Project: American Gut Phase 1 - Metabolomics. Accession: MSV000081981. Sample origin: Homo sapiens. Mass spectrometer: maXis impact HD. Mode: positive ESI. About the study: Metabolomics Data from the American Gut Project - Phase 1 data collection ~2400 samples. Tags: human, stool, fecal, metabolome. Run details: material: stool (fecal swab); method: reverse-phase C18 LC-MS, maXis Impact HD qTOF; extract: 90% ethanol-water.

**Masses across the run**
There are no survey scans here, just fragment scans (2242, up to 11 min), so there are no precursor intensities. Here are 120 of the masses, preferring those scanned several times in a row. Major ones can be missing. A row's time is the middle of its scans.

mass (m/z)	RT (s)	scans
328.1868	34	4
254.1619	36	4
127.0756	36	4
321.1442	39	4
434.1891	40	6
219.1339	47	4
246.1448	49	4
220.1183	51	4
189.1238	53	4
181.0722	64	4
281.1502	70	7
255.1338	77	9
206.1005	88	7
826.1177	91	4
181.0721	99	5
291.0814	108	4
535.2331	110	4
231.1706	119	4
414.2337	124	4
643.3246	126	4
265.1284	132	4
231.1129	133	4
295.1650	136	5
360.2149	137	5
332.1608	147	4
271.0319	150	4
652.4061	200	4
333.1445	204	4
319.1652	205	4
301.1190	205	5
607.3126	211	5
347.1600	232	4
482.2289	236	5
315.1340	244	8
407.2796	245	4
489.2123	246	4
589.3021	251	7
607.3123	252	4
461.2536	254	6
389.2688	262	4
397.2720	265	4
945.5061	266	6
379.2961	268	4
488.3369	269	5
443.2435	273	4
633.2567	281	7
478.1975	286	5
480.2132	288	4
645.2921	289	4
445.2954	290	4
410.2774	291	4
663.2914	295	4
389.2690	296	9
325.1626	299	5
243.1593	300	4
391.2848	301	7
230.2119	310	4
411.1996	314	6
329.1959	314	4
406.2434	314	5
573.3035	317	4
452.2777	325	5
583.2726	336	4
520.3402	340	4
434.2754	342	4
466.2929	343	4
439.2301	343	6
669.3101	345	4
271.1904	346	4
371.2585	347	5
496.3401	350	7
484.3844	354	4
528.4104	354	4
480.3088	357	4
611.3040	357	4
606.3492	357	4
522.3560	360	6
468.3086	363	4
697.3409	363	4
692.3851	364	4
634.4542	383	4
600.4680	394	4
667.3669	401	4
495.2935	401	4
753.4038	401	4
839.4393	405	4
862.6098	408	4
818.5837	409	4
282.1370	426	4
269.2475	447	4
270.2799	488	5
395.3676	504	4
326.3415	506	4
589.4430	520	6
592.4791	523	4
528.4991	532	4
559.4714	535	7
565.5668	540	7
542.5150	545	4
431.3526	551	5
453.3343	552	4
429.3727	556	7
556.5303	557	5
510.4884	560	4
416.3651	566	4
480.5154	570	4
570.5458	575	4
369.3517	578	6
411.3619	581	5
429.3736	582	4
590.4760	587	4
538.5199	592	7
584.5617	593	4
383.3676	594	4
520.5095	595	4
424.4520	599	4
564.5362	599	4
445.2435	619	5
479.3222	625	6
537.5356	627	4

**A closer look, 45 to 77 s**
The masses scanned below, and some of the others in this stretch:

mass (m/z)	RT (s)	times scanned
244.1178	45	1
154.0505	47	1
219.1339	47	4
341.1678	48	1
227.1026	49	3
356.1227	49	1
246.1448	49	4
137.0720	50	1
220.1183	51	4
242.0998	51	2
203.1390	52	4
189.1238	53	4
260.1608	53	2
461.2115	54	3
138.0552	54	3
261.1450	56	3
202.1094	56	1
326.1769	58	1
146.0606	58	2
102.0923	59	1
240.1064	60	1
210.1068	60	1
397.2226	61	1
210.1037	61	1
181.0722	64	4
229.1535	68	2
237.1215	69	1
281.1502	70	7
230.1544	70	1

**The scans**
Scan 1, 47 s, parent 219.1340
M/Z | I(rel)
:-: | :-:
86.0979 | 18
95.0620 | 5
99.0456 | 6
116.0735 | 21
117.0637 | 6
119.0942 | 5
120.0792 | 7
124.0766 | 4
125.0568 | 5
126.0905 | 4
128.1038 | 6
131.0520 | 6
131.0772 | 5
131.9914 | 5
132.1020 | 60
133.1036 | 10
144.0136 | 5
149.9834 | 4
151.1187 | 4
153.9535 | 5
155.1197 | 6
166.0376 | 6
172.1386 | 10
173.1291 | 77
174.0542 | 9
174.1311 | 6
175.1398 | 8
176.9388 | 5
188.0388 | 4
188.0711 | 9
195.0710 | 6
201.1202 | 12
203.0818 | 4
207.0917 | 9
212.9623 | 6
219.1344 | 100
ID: Likely formula C9H18N2O4 ([M+H]+, ion C9H19N2O4+).
Assigned peaks: 219.1344: C9H19N2O4+ precursor; 173.1291: C8H17N2O2+; 132.1020: C6H14NO2+; 125.0568: C2H9N2O4+; 124.0766: C7H10NO+
Structure candidates for C9H18N2O4 [M+H]+, most likely first: 0.15 Serylleucine, CC(C)CC(NC(=O)C(N)CO)C(=O)O; 0.14 CC(C)CC(NC(=O)C(O)CN)C(=O)O; 0.71 other

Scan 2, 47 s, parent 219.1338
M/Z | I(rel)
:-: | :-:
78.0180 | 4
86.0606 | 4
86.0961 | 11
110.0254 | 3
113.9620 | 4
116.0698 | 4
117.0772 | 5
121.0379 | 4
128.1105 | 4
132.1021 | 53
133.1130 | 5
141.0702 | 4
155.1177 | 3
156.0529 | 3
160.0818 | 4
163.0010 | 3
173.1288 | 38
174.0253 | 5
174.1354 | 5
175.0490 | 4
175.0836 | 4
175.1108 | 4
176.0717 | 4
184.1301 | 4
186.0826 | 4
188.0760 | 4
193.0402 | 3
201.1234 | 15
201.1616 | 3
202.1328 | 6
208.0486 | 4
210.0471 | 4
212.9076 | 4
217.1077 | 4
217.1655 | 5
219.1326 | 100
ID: Losses from the precursor: H2O to 201.1234, CH2O2 to 173.1288. Ranked ion formulas (unconfirmed): C9H19N2O4+ 0.87. The first would be C9H18N2O4 as [M+H]+. Under C9H19N2O4+: peaks explained: 201.1234 C9H17N2O3+, 173.1288 C8H17N2O2+, 155.1177 C8H15N2O+, 132.1021 C6H14NO2+, 86.0961 C5H12N+, 86.0606 C4H8NO+, 78.0180 CH4NO3+. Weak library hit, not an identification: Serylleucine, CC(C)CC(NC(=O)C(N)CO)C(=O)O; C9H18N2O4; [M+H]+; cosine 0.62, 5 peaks.

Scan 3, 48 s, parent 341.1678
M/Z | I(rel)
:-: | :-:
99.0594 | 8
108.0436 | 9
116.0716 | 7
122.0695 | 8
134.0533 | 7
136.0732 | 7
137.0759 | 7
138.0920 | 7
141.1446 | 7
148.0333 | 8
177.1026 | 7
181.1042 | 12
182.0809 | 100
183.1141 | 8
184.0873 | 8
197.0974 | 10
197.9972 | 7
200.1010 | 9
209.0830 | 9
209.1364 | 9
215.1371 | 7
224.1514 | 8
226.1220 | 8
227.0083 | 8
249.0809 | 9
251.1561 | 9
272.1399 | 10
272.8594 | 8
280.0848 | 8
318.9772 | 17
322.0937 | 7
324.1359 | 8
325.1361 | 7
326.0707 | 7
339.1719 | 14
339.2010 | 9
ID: Ion formula C14H26N2NaO6+; adduct and structure open. Another ion of the same compound would help confirm this.
Assigned peaks: 215.1371: C8H20N2NaO3+; 182.0809: C9H12NO3+; 177.1026: C10H13N2O+; 138.0920: C8H12NO+; 136.0732: C6H11NNaO+; 116.0716: C5H10NO2+

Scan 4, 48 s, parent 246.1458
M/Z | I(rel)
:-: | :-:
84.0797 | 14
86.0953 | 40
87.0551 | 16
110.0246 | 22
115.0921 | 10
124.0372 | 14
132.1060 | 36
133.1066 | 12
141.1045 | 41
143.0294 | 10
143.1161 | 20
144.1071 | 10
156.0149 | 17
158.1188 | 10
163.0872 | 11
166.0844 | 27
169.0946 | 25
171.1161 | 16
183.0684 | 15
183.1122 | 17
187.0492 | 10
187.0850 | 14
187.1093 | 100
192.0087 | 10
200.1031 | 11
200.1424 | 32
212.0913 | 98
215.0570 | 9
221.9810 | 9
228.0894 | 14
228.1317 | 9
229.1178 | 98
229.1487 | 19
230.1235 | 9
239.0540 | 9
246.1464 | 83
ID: Ion formula C10H20N3O4+; adduct and structure open. A better scan would help confirm this.

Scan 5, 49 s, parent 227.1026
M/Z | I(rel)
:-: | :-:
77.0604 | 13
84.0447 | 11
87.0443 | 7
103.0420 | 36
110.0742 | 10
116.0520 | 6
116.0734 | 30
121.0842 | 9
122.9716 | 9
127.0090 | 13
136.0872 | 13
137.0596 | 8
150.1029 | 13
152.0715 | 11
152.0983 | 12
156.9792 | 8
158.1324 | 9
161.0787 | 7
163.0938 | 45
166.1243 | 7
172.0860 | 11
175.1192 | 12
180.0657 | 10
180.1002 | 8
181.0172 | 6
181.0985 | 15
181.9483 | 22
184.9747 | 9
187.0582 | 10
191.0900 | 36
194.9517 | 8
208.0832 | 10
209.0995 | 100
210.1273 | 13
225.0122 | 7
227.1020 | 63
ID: Likely formula C10H14N2O4 ([M+H]+, ion C10H15N2O4+). Much of the strong signal is not assigned to this ion.

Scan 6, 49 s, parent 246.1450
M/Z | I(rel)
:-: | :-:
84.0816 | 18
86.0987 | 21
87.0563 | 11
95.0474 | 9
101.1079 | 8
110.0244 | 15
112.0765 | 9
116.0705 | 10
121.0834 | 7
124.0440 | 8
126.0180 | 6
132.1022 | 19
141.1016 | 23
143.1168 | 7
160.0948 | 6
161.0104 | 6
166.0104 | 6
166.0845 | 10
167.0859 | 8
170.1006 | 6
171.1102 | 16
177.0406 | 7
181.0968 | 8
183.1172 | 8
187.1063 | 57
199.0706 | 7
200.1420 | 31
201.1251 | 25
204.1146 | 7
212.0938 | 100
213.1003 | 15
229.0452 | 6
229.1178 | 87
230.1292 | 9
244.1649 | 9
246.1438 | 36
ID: Ion formula C10H20N3O4+; adduct and structure open.

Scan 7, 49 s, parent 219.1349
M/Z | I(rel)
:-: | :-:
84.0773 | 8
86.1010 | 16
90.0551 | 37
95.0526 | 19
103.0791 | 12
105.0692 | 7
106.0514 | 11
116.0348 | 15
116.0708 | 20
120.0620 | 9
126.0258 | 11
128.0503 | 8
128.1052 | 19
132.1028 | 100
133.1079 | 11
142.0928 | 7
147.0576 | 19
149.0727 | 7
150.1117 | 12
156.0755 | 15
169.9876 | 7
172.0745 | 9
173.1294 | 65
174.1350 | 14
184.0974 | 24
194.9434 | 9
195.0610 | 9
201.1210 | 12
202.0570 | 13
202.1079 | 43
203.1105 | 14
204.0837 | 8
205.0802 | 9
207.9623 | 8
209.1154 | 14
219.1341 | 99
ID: Tentatively Serylleucine, CC(C)CC(NC(=O)C(N)CO)C(=O)O or a related isomer (C9H18N2O4, [M+H]+). A better scan would help confirm this.
Assigned peaks: 219.1341: C9H19N2O4+ precursor; 202.1079: C9H16NO4+; 184.0974: C9H14NO3+; 173.1294: C8H17N2O2+; 132.1028: C6H14NO2+; 116.0708: C5H10NO2+; 116.0348: C4H6NO3+; 105.0692: C8H9+; 90.0551: C3H8NO2+
Structure candidates for C9H18N2O4 [M+H]+, most likely first: 0.30 Serylleucine, CC(C)CC(NC(=O)C(N)CO)C(=O)O; 0.03 CC(C)CC(NC(=O)C(O)CN)C(=O)O; 0.67 other

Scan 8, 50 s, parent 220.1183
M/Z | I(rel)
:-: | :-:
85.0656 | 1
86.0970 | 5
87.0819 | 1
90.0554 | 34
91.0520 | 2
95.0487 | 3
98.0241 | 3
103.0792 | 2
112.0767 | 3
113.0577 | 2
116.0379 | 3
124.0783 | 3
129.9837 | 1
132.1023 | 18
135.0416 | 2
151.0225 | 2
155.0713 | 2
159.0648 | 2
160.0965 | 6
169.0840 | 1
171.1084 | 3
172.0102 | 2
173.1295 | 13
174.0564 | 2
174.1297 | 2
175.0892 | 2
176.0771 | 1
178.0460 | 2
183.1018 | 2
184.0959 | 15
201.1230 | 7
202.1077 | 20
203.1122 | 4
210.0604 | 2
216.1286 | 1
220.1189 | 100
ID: Ion formula C9H18NO5+; adduct and structure open. A better scan would help confirm this.
Assigned peaks: 220.1189: C9H18NO5+ precursor; 202.1077: C9H16NO4+; 160.0965: C7H14NO3+; 159.0648: C7H11O4+; 155.0713: C8H11O3+; 132.1023: C6H14NO2+; 112.0767: C6H10NO+; 98.0241: C4H4NO2+; 95.0487: C6H7O+; 90.0554: C3H8NO2+; 86.0970: C5H12N+; 85.0656: C5H9O+
Structure candidates for C9H17NO5 [M+H]+, most likely first: 0.32 pantothenic acid, CC(C)(CO)C(O)C(=O)NCCC(=O)O; 0.04 2-(2,3-dihydroxypropanoylamino)-4-methylpentanoic acid, CC(C)CC(NC(=O)C(O)CO)C(=O)O (in silico); 0.64 other

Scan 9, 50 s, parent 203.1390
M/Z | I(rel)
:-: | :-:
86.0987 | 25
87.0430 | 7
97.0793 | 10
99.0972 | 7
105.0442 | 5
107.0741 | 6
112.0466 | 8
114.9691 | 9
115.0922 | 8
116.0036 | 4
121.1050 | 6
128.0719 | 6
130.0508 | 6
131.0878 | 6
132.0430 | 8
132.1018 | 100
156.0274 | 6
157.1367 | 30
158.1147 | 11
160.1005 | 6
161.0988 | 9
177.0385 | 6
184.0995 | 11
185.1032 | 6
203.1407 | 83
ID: Likely formula C9H18N2O3 ([M+H]+, ion C9H19N2O3+). Likely class: Carboxylic acids and derivatives.
Assigned peaks: 203.1407: C9H19N2O3+ precursor; 132.1018: C6H14NO2+; 130.0508: C5H8NO3+; 128.0719: C6H10NO2+; 105.0442: C6H5N2+

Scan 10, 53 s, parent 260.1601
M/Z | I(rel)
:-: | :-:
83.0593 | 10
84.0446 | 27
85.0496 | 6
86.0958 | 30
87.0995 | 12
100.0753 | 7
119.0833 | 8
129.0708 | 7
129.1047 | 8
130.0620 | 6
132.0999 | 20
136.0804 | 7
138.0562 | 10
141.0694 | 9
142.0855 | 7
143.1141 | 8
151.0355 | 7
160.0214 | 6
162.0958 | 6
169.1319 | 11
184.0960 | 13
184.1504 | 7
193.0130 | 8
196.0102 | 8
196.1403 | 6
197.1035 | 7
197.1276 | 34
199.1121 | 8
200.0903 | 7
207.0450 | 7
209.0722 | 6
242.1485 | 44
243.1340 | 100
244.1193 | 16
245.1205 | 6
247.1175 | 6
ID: Ion formula C11H22N3O4+; adduct and structure open. Likely class: Carboxylic acids and derivatives.
Assigned peaks: 243.1340: C11H19N2O4+; 138.0562: C7H8NO2+; 130.0620: C4H8N3O2+; 129.0708: C10H9+; 100.0753: C5H10NO+; 86.0958: C5H12N+; 84.0446: C4H6NO+

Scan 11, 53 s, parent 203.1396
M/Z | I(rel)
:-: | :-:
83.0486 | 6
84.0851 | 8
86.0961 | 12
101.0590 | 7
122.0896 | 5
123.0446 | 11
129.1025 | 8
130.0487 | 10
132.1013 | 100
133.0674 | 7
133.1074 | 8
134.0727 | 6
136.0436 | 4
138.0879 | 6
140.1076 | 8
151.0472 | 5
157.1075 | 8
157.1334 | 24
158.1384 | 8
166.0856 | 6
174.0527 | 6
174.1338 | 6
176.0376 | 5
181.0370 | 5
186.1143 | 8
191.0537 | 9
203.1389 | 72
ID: Likely formula C9H18N2O3 ([M+H]+, ion C9H19N2O3+). Likely class: Carboxylic acids and derivatives.
Assigned peaks: 203.1389: C9H19N2O3+ precursor; 157.1334: C8H17N2O+; 140.1076: C8H14NO+; 132.1013: C6H14NO2+; 129.1025: C6H13N2O+; 101.0590: C5H9O2+; 86.0961: C5H12N+; 83.0486: C5H7O+
Structure candidates for C9H18N2O3 [M+H]+, most likely first: 0.22 Ala-Leu, CC(C)CC(NC(=O)C(C)N)C(=O)O; 0.10 Ala-Ile, CCC(C)C(NC(=O)C(C)N)C(=O)O; 0.68 other

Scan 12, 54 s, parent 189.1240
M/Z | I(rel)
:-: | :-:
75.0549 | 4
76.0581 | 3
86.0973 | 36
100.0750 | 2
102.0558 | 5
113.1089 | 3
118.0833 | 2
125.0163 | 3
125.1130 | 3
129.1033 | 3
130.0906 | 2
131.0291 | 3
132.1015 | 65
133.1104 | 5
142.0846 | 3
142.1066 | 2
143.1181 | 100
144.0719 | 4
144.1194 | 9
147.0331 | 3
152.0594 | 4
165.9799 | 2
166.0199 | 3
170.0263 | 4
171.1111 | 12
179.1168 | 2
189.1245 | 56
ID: Likely formula C8H16N2O3 ([M+H]+, ion C8H17N2O3+).
Assigned peaks: 189.1245: C8H17N2O3+ precursor; 143.1181: C7H15N2O+; 132.1015: C6H14NO2+; 102.0558: C4H8NO2+; 86.0973: C5H12N+
Structure candidates for C8H16N2O3 [M+H]+, most likely first: 0.17 Gly-Ile, CCC(C)C(NC(=O)CN)C(=O)O; 0.83 other

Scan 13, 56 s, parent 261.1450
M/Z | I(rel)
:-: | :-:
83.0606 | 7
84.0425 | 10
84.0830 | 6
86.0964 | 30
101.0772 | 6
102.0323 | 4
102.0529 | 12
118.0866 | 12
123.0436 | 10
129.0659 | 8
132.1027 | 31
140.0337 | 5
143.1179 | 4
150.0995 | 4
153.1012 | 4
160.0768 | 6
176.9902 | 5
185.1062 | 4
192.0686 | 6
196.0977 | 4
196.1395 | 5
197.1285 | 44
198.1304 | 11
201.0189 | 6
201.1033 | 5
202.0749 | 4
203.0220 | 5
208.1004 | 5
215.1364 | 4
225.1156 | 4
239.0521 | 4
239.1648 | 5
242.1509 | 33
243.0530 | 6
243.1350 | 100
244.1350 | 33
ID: Likely formula C11H20N2O5 ([M+H]+, ion C11H21N2O5+). Likely class: Carboxylic acids and derivatives.
Assigned peaks: 243.1350: C11H19N2O4+; 197.1285: C10H17N2O2+; 196.0977: C10H14NO3+; 160.0768: C10H10NO+; 143.1179: C7H15N2O+; 140.0337: C6H6NO3+; 132.1027: C6H14NO2+; 129.0659: C5H9N2O2+; 123.0436: C7H7O2+; 118.0866: C5H12NO2+; 86.0964: C5H12N+; 83.0606: C4H7N2+
Structure candidates for C11H20N2O5 [M+H]+, most likely first: 0.17 Glu-Leu, CC(C)CC(NC(=O)C(N)CCC(=O)O)C(=O)O; 0.14 glutamylisoleucine, CCC(C)C(NC(=O)C(N)CCC(=O)O)C(=O)O; 0.05 gamma-Glutamylleucine, CC(C)CC(NC(=O)CCC(N)C(=O)O)C(=O)O; 0.64 other

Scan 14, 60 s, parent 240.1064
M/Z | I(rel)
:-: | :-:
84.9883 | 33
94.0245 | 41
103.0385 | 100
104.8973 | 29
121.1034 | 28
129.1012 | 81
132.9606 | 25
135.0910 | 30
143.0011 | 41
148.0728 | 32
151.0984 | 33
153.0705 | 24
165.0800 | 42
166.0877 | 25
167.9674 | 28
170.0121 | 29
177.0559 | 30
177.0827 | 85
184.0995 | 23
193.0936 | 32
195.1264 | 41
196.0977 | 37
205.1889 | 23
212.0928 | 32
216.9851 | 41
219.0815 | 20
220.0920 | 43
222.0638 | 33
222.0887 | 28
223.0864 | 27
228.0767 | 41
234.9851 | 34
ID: Not annotated.

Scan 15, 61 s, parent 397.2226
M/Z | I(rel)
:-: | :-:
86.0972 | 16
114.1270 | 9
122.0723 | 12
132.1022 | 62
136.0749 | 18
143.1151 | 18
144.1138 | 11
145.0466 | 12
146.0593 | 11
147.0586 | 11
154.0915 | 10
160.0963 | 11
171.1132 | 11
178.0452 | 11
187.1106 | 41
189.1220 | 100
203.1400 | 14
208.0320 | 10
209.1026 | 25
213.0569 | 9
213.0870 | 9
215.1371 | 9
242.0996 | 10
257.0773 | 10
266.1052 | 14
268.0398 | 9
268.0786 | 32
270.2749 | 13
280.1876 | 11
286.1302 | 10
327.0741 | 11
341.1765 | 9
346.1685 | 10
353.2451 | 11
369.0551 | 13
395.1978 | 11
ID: Low-mass fragments fit 171.1132 C8H15N2O2+, 144.1138 C6H14N3O+, 132.1022 C6H14NO2+, 86.0972 C5H12N+. Commonly read as 86.0972 (leucine or isoleucine immonium), though other structures fit.

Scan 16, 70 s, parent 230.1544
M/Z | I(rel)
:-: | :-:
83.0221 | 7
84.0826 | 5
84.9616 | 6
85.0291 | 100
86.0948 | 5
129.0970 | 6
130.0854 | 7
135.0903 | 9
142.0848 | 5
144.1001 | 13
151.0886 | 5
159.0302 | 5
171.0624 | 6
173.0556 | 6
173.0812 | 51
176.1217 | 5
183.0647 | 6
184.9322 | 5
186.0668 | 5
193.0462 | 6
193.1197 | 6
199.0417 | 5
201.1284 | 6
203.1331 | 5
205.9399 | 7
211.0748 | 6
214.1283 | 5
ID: Unknown.

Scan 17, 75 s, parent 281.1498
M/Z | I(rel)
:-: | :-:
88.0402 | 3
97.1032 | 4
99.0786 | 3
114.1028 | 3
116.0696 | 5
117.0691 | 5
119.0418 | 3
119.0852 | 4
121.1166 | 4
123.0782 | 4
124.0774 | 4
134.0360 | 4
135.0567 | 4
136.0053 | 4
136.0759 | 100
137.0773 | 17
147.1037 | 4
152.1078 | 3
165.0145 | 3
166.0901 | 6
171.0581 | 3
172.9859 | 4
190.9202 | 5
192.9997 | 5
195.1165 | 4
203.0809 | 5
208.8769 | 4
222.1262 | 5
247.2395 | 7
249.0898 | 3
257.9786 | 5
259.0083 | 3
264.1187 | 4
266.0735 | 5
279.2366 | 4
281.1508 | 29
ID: Likely formula C14H20N2O4 ([M+H]+, ion C14H21N2O4+).
Assigned peaks: 281.1508: C14H21N2O4+ precursor; 136.0759: C8H10NO+

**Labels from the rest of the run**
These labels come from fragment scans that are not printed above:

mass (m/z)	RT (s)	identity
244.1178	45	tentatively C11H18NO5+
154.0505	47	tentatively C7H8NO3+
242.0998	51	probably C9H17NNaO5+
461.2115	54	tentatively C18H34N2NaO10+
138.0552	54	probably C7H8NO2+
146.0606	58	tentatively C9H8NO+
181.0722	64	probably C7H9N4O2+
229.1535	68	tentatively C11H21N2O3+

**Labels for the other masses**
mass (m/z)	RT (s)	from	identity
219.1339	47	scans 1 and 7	tentatively Serylleucine or an isomer, C9H18N2O4 [M+H]+
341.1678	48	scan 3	probably C14H26N2NaO6+
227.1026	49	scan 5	probably C10H14N2O4 [M+H]+ (the spectrum may be mixed)
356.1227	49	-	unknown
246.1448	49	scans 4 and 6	probably C10H20N3O4+
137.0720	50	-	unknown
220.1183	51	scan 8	probably C9H18NO5+
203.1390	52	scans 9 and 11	probably C9H18N2O3 [M+H]+
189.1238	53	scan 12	probably C8H16N2O3 [M+H]+
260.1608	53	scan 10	C11H22N3O4+
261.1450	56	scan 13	probably C11H20N2O5 [M+H]+
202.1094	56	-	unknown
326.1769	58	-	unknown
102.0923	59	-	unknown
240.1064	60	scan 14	unknown
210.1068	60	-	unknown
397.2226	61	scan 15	unknown
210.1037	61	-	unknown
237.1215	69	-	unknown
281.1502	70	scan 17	probably C14H20N2O4 [M+H]+
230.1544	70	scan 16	unknown